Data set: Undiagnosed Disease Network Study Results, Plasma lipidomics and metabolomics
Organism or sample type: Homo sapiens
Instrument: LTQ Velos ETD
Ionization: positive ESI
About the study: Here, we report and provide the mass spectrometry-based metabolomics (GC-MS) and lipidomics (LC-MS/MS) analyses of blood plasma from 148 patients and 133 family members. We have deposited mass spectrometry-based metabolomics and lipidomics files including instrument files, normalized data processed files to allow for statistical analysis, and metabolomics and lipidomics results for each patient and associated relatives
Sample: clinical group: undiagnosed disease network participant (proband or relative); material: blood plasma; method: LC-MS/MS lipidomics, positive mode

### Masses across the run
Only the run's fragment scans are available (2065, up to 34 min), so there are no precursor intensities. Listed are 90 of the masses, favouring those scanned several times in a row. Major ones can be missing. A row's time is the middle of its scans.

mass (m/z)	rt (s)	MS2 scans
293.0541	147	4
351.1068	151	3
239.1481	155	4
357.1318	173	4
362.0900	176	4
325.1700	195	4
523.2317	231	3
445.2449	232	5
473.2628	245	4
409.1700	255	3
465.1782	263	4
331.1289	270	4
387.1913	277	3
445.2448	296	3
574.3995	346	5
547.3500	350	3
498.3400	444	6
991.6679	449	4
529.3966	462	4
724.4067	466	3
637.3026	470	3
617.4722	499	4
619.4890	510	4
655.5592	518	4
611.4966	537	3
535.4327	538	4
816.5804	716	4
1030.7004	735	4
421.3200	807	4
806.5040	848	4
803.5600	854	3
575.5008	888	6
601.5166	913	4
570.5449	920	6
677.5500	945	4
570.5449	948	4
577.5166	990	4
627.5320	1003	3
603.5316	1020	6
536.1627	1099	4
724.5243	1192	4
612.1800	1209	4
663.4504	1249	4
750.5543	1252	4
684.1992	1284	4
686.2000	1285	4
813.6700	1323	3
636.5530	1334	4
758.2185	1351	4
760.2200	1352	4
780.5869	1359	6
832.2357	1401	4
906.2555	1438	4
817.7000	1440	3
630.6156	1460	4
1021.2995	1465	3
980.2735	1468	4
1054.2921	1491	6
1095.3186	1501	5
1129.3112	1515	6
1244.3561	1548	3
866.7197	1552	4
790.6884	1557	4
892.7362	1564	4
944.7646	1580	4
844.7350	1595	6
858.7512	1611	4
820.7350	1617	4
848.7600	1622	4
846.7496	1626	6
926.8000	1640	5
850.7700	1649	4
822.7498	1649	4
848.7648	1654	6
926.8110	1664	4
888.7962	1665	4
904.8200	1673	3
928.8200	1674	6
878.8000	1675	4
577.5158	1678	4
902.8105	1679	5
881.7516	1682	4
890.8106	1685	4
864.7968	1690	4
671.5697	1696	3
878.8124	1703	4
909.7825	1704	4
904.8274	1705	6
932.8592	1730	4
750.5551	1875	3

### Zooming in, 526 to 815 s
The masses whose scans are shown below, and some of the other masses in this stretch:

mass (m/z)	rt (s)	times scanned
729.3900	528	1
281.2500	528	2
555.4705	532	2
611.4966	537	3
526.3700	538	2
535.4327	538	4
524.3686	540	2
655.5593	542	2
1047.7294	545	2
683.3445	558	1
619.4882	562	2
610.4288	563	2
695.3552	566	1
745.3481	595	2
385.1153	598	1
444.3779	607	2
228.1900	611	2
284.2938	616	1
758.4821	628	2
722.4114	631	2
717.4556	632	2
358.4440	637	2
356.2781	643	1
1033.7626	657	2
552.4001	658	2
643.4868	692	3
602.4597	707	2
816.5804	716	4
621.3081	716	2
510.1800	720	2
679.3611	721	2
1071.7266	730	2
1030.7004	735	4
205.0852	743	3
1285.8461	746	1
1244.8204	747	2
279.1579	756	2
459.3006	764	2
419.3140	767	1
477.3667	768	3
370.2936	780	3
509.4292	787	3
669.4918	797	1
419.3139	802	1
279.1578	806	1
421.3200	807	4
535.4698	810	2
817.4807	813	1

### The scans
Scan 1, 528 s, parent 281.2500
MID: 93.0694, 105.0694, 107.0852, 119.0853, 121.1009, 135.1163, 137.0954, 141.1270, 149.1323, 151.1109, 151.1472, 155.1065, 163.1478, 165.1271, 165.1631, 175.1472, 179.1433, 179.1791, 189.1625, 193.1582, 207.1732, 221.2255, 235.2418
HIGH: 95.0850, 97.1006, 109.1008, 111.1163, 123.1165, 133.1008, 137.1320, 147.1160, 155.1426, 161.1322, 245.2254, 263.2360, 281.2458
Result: Unassigned.

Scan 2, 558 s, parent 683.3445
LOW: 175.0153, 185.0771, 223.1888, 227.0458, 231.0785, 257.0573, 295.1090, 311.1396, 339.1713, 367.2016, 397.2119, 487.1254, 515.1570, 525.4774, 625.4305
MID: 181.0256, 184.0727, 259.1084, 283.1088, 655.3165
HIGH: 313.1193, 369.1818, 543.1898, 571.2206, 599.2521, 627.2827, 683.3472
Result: Mass differences fit C4H8 to 627.2827. Formula candidates: C35H57O9P2+ 0.10.

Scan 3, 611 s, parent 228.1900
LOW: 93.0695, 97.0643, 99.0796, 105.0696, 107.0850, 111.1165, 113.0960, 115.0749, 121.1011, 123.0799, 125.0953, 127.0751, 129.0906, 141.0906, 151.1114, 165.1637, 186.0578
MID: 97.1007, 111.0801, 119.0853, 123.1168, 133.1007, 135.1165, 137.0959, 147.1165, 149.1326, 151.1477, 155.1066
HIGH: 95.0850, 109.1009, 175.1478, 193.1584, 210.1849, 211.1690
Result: Unknown.

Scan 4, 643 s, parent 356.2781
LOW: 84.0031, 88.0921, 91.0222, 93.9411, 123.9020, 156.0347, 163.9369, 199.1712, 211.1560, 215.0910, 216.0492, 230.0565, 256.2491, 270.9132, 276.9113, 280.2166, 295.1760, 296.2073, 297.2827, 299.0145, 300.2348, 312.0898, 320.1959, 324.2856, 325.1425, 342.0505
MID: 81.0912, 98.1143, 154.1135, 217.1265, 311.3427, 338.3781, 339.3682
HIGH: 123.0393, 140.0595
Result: Best ion formula, uncertain: C20H38NO4+. Much of the strong signal is not assigned to this ion.

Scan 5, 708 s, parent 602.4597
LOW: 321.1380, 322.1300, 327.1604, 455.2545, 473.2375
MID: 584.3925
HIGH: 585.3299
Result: Best ion formula, uncertain: C33H64NO8+. This scan alone may not settle the call. Much of the strong signal is not assigned to this ion.

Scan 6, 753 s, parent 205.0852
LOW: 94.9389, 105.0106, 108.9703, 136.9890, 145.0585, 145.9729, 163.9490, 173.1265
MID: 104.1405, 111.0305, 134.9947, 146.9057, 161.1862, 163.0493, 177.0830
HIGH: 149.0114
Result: Best ion formula, uncertain: C12H13O3+. This scan alone may not settle the call. Much of the strong signal is not assigned to this ion.

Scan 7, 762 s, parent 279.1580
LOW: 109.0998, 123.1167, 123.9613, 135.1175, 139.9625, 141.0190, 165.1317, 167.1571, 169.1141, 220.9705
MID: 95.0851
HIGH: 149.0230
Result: [M+H]+ of C16H22O4; a weak lead is Dibutyl phthalate, CCCCOC(=O)c1ccccc1C(=O)OCCCC or something close to it. (p = 0.51). Likely class: Benzene and substituted derivatives.
Peak formulas, by exact mass:
95.0851 C7H11+
123.1167 C9H15+
149.0230 C8H5O3+

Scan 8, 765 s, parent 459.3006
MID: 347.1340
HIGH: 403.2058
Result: Best ion formula, uncertain: C28H44O3P+. This scan alone may not settle the call. Much of the strong signal is not assigned to this ion.

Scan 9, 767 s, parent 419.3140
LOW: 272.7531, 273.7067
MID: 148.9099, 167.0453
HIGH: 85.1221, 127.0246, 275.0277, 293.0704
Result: Ion formula C26H43O4+; adduct and structure open. This scan alone may not settle the call. Much of the strong signal is not assigned to this ion.

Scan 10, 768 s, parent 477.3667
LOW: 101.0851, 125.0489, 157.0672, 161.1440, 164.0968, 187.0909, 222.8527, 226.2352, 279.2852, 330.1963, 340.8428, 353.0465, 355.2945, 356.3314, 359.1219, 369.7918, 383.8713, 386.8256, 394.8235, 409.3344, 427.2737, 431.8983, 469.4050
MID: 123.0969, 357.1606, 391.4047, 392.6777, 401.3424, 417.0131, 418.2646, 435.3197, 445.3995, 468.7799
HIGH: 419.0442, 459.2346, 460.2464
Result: Best ion formula, uncertain: C28H49N2O4+. This scan alone may not settle the call. Much of the strong signal is not assigned to this ion.

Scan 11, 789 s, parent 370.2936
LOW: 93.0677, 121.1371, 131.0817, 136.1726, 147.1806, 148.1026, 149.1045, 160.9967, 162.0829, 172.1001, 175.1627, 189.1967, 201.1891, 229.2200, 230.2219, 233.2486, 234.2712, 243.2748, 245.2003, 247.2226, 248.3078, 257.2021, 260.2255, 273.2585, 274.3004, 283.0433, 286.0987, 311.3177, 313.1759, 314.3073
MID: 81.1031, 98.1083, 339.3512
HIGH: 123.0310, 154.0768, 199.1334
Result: Best ion formula, uncertain: C21H40NO4+. (p = 0.79).
Peak formulas, by exact mass:
123.0310 C6H5NO2+•
154.0768 C12H10+•

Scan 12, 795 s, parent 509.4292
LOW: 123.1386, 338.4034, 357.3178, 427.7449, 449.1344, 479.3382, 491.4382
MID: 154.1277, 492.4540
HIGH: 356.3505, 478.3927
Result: Best ion formula, uncertain: C30H57N2O4+. (p = 0.50).
Peak formulas, by exact mass:
356.3505 C22H46NO2+

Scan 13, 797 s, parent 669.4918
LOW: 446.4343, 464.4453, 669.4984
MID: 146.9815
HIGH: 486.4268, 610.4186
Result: A weak lead: SM 30:1;O2, C35H71N2O6P, [M+Na]+. (p = 0.54).
Peak formulas, by exact mass:
146.9815 C2H5NaO4P+
486.4268 C30H57NNaO2+
610.4186 C32H62NNaO6P+ loss of C3H9N
669.4984 C35H71N2NaO6P+ precursor

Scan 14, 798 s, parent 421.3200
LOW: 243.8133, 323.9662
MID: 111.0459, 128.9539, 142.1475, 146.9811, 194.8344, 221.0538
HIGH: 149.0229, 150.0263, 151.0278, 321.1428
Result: Best ion formula, uncertain: C26H43O4+. The selected precursor is its M+2 isotope peak.

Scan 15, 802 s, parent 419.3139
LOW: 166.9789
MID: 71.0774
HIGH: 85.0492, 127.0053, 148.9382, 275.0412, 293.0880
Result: Ion formula C26H43O4+; adduct and structure open. This scan alone may not settle the call. Much of the strong signal is not assigned to this ion.

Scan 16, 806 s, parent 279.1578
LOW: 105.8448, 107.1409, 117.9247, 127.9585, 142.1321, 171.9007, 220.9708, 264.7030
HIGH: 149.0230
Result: C16H23O4+; most likely C16H22O4 as [M+H]+. No structure assigned. (p = 0.75). Likely class: Benzene and substituted derivatives.
Peak formulas, by exact mass:
149.0230 C8H5O3+
Ranked candidates for C16H22O4 [M+H]+:
Diisobutyl phthalate, CC(C)COC(=O)c1ccccc1C(=O)OCC(C)C: 0.27
Dibutyl phthalate, CCCCOC(=O)c1ccccc1C(=O)OCCCC: 0.07
Octyl hydrogen phthalate, CCCCCCCCOC(=O)c1ccccc1C(=O)O: 0.05
something else: 0.61

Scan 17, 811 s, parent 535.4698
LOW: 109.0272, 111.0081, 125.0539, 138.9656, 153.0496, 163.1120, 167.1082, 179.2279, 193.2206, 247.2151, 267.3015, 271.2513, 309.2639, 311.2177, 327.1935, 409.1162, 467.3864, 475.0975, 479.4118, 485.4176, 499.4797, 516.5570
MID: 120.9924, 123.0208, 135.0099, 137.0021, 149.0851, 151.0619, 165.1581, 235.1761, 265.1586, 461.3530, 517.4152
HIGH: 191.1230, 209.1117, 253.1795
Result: Best ion formula, uncertain: C34H63O4+.

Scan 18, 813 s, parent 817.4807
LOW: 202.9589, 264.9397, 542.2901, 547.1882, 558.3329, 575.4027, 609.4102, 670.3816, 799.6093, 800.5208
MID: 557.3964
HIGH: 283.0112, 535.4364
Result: C40H75NaO13P+; most likely C40H75O13P as [M+Na]+. No structure assigned. (p = 0.81). Likely class: Glycerophospholipids. This scan alone may not settle the call.
Peak formulas, by exact mass:
535.4364 C33H59O5+
557.3964 C31H58O6P+

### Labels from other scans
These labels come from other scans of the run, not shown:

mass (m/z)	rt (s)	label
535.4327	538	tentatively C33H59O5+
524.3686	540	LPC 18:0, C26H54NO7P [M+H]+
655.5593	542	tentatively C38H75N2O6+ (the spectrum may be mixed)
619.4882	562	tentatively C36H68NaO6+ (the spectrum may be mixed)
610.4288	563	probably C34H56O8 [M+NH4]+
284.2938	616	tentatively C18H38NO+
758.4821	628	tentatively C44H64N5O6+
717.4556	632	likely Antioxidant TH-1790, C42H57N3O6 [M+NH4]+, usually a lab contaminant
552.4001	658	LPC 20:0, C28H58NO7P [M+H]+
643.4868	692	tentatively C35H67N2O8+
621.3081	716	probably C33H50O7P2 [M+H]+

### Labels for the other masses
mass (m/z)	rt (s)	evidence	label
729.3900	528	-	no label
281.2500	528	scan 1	no label
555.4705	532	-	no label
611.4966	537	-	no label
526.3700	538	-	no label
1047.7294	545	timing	probably [2M+H]+ of the molecule that gives 524.3686 (LPC 18:0)
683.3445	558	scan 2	no label
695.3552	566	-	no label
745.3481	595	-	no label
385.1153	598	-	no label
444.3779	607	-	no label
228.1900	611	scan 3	no label
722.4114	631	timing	probably [M+Na]+ of the molecule that gives 717.4556 (likely Antioxidant TH-1790), usually a lab contaminant
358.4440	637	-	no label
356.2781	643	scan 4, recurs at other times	tentatively C20H38NO4+ (the spectrum may be mixed) (perhaps background, or a peak's tail)
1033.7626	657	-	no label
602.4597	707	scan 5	tentatively C33H64NO8+ (the spectrum may be mixed)
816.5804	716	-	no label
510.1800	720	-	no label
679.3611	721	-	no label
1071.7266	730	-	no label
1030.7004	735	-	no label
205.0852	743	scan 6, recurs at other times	tentatively C12H13O3+ (the spectrum may be mixed) (perhaps background, or a peak's tail)
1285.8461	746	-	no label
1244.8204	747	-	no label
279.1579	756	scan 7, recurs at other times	tentatively Dibutyl phthalate or an isomer, C16H22O4 [M+H]+, usually a lab contaminant (perhaps background, or a peak's tail)
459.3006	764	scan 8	tentatively C28H44O3P+ (the spectrum may be mixed)
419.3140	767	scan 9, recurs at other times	probably C26H43O4+ (the spectrum may be mixed) (perhaps background, or a peak's tail)
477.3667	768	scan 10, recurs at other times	tentatively C28H49N2O4+ (the spectrum may be mixed) (perhaps background, or a peak's tail)
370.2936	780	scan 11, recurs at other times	tentatively C21H40NO4+ (perhaps background, or a peak's tail)
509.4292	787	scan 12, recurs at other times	tentatively C30H57N2O4+ (perhaps background, or a peak's tail)
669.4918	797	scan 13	tentatively SM 30:1;O2, C35H71N2O6P [M+Na]+
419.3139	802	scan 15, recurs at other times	probably C26H43O4+ (the spectrum may be mixed) (perhaps background, or a peak's tail)
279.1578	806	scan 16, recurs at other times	probably C16H22O4 [M+H]+ (perhaps background, or a peak's tail)
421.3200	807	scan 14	perhaps an isotope peak of C26H43O4+
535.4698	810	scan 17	tentatively C34H63O4+
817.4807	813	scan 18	probably C40H75O13P [M+Na]+

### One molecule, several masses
- At 540 s, 2 masses probably come from one molecule, LPC 18:0 (C26H54NO7P): 524.3686 [M+H]+ and 1047.7294 [2M+H]+.
- At 632 s, 2 masses probably come from one molecule, likely Antioxidant TH-1790 (C42H57N3O6), usually a lab contaminant: 717.4556 [M+NH4]+ and 722.4114 [M+Na]+.